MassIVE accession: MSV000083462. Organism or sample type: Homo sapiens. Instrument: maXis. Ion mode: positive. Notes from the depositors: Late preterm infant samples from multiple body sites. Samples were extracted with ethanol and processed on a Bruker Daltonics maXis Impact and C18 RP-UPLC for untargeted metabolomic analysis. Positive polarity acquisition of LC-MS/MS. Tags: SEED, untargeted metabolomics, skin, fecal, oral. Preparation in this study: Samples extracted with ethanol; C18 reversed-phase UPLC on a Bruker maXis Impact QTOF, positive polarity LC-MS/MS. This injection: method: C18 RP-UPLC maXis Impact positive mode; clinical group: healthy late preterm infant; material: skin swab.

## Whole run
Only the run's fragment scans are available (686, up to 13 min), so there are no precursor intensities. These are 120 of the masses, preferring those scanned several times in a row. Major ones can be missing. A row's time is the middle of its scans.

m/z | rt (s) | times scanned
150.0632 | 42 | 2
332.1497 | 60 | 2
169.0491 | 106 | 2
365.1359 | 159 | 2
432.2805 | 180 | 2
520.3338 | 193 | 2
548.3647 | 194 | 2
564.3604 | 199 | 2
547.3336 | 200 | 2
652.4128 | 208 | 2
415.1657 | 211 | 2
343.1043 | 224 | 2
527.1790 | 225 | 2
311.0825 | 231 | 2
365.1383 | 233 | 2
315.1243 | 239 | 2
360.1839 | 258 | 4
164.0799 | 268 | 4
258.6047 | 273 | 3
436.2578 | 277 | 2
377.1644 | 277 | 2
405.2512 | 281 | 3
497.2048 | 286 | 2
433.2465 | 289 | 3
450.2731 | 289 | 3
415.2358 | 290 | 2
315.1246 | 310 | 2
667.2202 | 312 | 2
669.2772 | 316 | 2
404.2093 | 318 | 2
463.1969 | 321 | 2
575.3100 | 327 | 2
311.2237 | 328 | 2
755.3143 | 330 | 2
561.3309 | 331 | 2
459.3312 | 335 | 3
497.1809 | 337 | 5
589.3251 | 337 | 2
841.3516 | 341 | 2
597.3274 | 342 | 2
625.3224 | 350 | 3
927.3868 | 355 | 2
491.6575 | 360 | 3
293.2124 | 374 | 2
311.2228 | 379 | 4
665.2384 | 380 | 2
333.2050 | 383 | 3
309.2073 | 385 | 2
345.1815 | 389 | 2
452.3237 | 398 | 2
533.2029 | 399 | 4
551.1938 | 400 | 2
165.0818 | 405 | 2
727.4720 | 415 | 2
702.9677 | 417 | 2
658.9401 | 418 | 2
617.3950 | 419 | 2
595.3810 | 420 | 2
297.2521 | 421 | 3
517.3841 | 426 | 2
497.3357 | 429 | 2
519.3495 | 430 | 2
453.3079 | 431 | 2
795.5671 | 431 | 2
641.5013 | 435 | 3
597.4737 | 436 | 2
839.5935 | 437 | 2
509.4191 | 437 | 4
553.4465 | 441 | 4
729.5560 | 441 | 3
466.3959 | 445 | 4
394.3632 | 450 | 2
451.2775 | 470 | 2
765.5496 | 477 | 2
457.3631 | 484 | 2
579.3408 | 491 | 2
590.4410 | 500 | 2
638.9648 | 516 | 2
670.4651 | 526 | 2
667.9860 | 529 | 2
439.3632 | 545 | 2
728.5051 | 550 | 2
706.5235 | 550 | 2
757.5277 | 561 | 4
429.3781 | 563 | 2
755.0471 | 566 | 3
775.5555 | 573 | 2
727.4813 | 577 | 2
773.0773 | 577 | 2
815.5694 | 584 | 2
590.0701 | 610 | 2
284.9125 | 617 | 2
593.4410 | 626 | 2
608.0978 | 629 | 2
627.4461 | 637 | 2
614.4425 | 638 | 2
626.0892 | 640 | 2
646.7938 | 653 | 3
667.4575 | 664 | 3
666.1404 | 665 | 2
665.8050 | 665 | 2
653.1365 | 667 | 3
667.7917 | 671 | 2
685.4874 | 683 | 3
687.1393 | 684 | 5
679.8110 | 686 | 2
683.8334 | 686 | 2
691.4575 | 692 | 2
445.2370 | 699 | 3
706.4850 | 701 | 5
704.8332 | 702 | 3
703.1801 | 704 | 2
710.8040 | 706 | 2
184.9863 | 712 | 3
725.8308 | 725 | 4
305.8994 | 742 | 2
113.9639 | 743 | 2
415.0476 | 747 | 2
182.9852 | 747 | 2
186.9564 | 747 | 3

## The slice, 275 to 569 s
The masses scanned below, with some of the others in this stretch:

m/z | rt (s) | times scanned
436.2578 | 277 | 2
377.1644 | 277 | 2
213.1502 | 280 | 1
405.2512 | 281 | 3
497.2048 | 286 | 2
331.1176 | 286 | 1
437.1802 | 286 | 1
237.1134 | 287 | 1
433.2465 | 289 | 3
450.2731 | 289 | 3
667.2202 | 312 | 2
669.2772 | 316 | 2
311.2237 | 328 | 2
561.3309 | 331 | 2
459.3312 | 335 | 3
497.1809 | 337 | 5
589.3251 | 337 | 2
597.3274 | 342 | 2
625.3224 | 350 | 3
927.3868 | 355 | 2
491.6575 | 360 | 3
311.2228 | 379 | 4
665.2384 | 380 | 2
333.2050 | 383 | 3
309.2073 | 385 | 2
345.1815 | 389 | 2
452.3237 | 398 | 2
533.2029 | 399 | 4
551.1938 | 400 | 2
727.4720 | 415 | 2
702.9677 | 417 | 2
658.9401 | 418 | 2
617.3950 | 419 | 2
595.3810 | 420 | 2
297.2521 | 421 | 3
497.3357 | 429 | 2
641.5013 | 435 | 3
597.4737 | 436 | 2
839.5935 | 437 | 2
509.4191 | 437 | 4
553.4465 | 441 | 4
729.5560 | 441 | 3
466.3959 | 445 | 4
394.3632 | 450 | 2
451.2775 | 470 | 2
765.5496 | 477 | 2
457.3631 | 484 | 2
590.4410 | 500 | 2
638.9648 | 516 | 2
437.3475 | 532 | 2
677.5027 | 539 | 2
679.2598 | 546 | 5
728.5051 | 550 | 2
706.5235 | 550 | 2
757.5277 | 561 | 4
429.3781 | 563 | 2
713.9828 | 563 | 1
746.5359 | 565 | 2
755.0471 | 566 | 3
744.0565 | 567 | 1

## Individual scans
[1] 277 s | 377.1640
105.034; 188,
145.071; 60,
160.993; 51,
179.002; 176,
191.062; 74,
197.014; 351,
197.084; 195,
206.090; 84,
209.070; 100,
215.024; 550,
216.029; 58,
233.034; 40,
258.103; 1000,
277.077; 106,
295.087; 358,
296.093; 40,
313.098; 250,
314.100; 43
Formula candidates: C18H25N4O3S+, score 0.16. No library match.

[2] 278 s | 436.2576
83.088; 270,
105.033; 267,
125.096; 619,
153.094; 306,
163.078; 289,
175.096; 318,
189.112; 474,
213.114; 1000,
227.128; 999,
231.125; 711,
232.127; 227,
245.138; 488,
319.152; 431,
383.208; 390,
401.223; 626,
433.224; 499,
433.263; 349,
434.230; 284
Best ion formula, uncertain: C20H38NO9+.
Peak assignments: m/z 383.208 C20H31O7+ loss of 2 H2O + NH3 | m/z 319.152 C18H23O5+ | m/z 245.138 C12H21O5+ | m/z 231.125 C11H19O5+ | m/z 227.128 C12H19O4+ | m/z 213.114 C11H17O4+ | m/z 189.112 C9H17O4+ | m/z 175.096 C8H15O4+ | m/z 125.096 C8H13O+ | m/z 105.033 C7H5O+

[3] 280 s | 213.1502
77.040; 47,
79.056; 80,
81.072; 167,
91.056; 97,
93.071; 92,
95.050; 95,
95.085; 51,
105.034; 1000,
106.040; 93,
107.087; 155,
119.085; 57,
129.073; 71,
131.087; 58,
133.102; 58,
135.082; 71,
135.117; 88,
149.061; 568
Composition C12H21O3+; not identified further. A better scan would help confirm this. Confidence 0.94.
Peak assignments: m/z 135.117 C10H15+ loss of C2H6O3 | m/z 135.082 C9H11O+ | m/z 133.102 C10H13+ | m/z 131.087 C10H11+ | m/z 119.085 C9H11+ | m/z 107.087 C8H11+ | m/z 105.034 C7H5O+ | m/z 95.085 C7H11+ | m/z 95.050 C6H7O+ | m/z 93.071 C7H9+ | m/z 81.072 C6H9+ | m/z 77.040 C6H5+

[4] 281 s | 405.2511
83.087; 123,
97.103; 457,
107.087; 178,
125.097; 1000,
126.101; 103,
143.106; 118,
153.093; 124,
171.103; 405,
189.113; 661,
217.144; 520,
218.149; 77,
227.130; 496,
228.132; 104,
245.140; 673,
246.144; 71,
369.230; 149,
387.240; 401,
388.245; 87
Best ion formula, uncertain: C20H37O8+.
Peak assignments: m/z 387.240 C20H35O7+ loss of H2O | m/z 369.230 C20H33O6+ loss of 2 H2O | m/z 245.140 C12H21O5+ | m/z 227.130 C12H19O4+ | m/z 217.144 C11H21O4+ | m/z 189.113 C9H17O4+ | m/z 171.103 C9H15O3+ | m/z 153.093 C9H13O2+ | m/z 143.106 C8H15O2+ | m/z 125.097 C8H13O+ | m/z 107.087 C8H11+ | m/z 97.103 C7H13+ | m/z 83.087 C6H11+

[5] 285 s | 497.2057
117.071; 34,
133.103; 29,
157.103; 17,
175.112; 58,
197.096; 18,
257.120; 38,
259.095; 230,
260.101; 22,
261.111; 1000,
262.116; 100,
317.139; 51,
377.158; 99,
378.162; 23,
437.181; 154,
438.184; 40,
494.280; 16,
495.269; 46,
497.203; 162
Best ion formula, uncertain: C22H34NaO11+. A better scan would help confirm this. Confidence 0.69.
Peak assignments: m/z 497.203 C22H34NaO11+ precursor | m/z 317.139 C16H22NaO5+ | m/z 175.112 C12H15O+

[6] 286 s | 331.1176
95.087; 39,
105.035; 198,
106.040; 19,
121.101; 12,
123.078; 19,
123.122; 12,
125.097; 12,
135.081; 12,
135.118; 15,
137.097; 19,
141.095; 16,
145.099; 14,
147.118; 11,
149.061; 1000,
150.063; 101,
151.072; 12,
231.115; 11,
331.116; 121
C16H20NaO6+; most likely C16H20O6 as [M+Na]+. No structure assigned. Confidence 0.83.
Ranked candidates for C16H20O6 [M+Na]+: 2-[2-(2-prop-2-enoyloxyethoxy)ethoxy]ethyl benzoate, C=CC(=O)OCCOCCOCCOC(=O)c1ccccc1: 9% | CCOC(=O)CC1(C2(c3ccccc3)OCCO2)OCCO1: 8% | none of these: 83%
Peak assignments: m/z 331.116 C16H20NaO6+ precursor | m/z 149.061 C9H9O2+ | m/z 105.035 C7H5O+

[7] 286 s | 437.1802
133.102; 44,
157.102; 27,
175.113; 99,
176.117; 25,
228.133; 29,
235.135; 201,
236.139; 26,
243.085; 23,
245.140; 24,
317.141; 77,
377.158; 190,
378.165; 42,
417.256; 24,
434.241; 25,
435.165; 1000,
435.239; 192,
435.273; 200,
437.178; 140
C20H30NaO9+; most likely C20H30O9 as [M+Na]+. No structure assigned.

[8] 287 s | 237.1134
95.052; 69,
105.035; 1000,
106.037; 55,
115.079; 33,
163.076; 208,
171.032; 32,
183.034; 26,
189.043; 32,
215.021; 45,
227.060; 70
C13H17O4+; most likely C13H16O4 as [M+H]+. No structure assigned. A better scan would help confirm this. Confidence 0.83.
Peak assignments: m/z 163.076 C10H11O2+ loss of C3H6O2 | m/z 105.035 C7H5O+

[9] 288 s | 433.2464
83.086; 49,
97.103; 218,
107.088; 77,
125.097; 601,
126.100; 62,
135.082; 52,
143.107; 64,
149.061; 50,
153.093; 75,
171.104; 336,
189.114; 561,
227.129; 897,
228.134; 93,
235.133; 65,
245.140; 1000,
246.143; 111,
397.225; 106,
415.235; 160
Reads as magnesium adduct ion (MgC18H39N3O5S+). Confidence 0.54.

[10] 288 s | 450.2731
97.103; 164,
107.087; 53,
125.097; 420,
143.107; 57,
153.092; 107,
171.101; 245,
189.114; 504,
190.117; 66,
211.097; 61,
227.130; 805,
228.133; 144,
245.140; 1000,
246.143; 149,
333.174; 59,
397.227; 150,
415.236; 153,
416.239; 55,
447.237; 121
Best ion formula, uncertain: C21H40NO9+.
Peak assignments: m/z 415.236 C21H35O8+ loss of H2O + NH3 | m/z 397.227 C21H33O7+ loss of 2 H2O + NH3 | m/z 333.174 C19H25O5+ | m/z 245.140 C12H21O5+ | m/z 227.130 C12H19O4+ | m/z 211.097 C11H15O4+ | m/z 189.114 C9H17O4+ | m/z 171.101 C9H15O3+ | m/z 153.092 C9H13O2+ | m/z 143.107 C8H15O2+ | m/z 125.097 C8H13O+ | m/z 107.087 C8H11+ | m/z 97.103 C7H13+

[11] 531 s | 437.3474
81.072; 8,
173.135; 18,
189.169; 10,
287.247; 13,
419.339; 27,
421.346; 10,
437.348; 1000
Best ion formula, uncertain: C30H45O2+. A better scan would help confirm this.

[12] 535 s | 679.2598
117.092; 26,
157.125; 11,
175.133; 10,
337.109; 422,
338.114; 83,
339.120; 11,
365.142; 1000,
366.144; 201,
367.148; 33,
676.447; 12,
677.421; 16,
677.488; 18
Formula candidates: C33H43O15+, score 0.42. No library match.

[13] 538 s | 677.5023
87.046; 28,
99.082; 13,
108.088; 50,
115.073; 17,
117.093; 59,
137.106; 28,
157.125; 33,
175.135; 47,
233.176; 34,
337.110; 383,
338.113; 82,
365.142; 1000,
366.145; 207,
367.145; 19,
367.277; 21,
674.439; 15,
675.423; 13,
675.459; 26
Best ion formula, uncertain: C37H70N2NaO7+. A better scan would help confirm this.

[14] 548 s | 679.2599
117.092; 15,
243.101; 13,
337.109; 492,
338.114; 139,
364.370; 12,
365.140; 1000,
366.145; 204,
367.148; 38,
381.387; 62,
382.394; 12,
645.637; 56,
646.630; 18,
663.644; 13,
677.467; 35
Formula candidates: C33H43O15+, score 0.44. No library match.

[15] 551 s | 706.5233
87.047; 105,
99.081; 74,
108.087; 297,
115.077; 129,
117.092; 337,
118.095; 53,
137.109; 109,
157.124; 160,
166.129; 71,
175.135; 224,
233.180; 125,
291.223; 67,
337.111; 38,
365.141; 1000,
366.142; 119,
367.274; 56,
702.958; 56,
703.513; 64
Best ion formula, uncertain: C41H73NO6P+. This ion alone may not settle the call.

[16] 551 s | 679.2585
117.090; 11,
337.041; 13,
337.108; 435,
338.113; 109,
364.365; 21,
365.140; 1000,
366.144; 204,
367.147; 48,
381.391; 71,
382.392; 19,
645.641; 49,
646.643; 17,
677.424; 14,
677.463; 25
Formula candidates: C33H43O15+, score 0.43. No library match.

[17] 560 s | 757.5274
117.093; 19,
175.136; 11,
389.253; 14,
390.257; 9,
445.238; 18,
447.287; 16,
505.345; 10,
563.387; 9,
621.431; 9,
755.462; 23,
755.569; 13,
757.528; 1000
Best ion formula, uncertain: C42H75N2NaO6P+. This ion alone may not settle the call. Confidence 0.85.
Peak assignments: m/z 757.528 C42H75N2NaO6P+ precursor | m/z 117.093 C6H13O2+

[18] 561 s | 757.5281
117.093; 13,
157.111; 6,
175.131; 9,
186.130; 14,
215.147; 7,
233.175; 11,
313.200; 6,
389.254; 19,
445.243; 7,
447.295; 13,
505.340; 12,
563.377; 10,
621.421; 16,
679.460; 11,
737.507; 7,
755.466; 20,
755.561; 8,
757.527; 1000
Best ion formula, uncertain: C42H75N2NaO6P+. This ion alone may not settle the call.

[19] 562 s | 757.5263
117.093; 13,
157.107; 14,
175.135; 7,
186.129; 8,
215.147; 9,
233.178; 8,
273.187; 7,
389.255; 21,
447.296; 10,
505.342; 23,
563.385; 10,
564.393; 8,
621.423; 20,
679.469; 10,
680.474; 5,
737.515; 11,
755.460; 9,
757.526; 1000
Best ion formula, uncertain: C42H75N2NaO6P+. This ion alone may not settle the call. Confidence 0.87.
Peak assignments: m/z 757.526 C42H75N2NaO6P+ precursor | m/z 273.187 C18H25O2+ | m/z 186.129 C13H16N+ | m/z 117.093 C6H13O2+

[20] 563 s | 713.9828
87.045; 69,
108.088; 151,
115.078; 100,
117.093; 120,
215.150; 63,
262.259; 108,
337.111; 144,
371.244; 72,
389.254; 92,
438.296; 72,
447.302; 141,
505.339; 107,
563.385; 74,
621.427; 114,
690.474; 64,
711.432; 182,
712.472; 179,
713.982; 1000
Small ions: 117.093 C6H13O2+, 87.045 C4H7O2+. No formula scored well. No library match.

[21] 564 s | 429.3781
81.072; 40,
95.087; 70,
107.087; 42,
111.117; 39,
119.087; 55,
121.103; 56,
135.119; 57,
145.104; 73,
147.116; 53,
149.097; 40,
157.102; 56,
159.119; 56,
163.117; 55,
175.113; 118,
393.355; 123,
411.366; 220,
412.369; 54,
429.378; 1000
[M+H]+ of C29H48O2; a weak lead is CCC(CCC(C)C1CCC2C3C(=O)C=C4CC(O)CCC4(C)C3CCC12C)C(C)C or something close to it. Confidence 0.51. Likely class: Steroids and steroid derivatives.
Ranked candidates for C29H48O2 [M+H]+: CCC(CCC(C)C1CCC2C3C(=O)C=C4CC(O)CCC4(C)C3CCC12C)C(C)C: 35% | CCC(CCC(C)C1CCC2C3C(C=O)=C4CC(O)CCC4(C)C3CCC12C)C(C)C: 7% | Stigmastane-3,6-dione, CCC(CCC(C)C1CCC2C3CC(=O)C4CC(=O)CCC4(C)C3CCC12C)C(C)C: 5% | none of these: 53%
Peak assignments: m/z 429.378 C29H49O2+ precursor | m/z 411.366 C29H47O+ loss of H2O | m/z 393.355 C29H45+ loss of 2 H2O | m/z 175.113 C12H15O+ | m/z 157.102 C12H13+ | m/z 149.097 C10H13O+ | m/z 147.116 C11H15+ | m/z 135.119 C10H15+ | m/z 121.103 C9H13+ | m/z 119.087 C9H11+ | m/z 111.117 C8H15+ | m/z 107.087 C8H11+ | m/z 95.087 C7H11+

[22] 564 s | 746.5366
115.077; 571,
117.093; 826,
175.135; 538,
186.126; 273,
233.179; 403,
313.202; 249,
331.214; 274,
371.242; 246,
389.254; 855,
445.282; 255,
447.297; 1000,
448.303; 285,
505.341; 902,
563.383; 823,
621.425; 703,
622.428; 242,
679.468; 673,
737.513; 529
Small ions: 117.093 C6H13O2+. No formula scored well. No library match.

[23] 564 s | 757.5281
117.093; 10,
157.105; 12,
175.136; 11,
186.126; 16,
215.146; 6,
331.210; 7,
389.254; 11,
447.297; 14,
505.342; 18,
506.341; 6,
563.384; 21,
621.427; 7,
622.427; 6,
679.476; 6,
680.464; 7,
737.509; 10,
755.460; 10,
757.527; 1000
Best ion formula, uncertain: C42H75N2NaO6P+. This ion alone may not settle the call. Confidence 0.87.
Peak assignments: m/z 757.527 C42H75N2NaO6P+ precursor | m/z 679.476 C36H69N2NaO6P+ loss of C6H6 | m/z 215.146 C15H19O+ | m/z 117.093 C6H13O2+

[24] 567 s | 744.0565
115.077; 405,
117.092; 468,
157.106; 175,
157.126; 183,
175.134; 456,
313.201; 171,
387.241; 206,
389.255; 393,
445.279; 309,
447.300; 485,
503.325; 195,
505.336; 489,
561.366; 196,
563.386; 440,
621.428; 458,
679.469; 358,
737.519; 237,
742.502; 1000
Small ions: 115.077 C6H11O2+. No formula scored well. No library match.

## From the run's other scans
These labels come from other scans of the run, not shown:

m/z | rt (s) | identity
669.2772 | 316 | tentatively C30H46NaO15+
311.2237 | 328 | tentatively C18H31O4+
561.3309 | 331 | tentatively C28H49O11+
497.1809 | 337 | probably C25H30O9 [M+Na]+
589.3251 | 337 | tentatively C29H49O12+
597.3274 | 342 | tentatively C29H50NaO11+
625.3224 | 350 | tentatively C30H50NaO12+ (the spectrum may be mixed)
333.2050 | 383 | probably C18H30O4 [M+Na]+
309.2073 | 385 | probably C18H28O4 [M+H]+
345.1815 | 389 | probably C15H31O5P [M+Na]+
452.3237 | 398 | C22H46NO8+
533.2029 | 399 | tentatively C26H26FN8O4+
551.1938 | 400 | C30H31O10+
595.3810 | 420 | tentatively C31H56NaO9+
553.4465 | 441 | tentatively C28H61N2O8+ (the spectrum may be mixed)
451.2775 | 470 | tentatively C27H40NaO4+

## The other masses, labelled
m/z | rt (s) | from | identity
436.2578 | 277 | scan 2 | tentatively C20H38NO9+
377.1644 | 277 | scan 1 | no label
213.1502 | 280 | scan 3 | probably C12H21O3+
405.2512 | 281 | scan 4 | tentatively C20H37O8+
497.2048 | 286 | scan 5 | tentatively C22H34NaO11+
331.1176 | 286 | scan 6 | probably C16H20O6 [M+Na]+
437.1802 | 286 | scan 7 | probably C20H30O9 [M+Na]+
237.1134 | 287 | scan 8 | probably C13H16O4 [M+H]+
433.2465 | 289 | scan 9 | probably a magnesium adduct ion
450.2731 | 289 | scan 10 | tentatively C21H40NO9+
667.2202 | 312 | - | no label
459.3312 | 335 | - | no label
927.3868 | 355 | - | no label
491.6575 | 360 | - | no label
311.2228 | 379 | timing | probably [M+H]+ of the molecule that gives 333.2050 (C18H30O4)
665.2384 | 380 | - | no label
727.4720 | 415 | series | likely a PEG-type polymer or detergent, one of a series with steps of C2H4O
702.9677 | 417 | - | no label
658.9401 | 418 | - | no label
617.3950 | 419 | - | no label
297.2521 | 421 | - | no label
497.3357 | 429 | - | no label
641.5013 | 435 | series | likely a PEG-type polymer or detergent, one of a series with steps of C2H4O
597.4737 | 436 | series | likely a PEG-type polymer or detergent, one of a series with steps of C2H4O
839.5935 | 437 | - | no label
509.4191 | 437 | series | likely a PEG-type polymer or detergent, one of a series with steps of C2H4O
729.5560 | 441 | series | likely a PEG-type polymer or detergent, one of a series with steps of C2H4O
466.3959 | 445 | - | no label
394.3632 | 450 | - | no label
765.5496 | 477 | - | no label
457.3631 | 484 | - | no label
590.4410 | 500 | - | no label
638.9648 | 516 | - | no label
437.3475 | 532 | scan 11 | tentatively C30H45O2+
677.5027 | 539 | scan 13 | tentatively C37H70N2NaO7+
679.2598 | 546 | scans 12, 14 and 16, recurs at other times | no label (perhaps background, or a peak's tail)
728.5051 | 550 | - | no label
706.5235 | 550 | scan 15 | tentatively C41H73NO6P+
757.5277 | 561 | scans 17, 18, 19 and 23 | tentatively C42H75N2NaO6P+
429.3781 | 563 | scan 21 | tentatively CCC(CCC(C)C1CCC2C3C(=O)C=C4CC(O)CCC4(C)C3CCC12C)C(C)C or an isomer, C29H48O2 [M+H]+
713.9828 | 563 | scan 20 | no label
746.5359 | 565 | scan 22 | no label
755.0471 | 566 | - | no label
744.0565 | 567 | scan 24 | no label

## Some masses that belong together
- At 383 s, 2 masses probably come from one molecule, C18H30O4: 333.2050 [M+Na]+ and 311.2228 [M+H]+.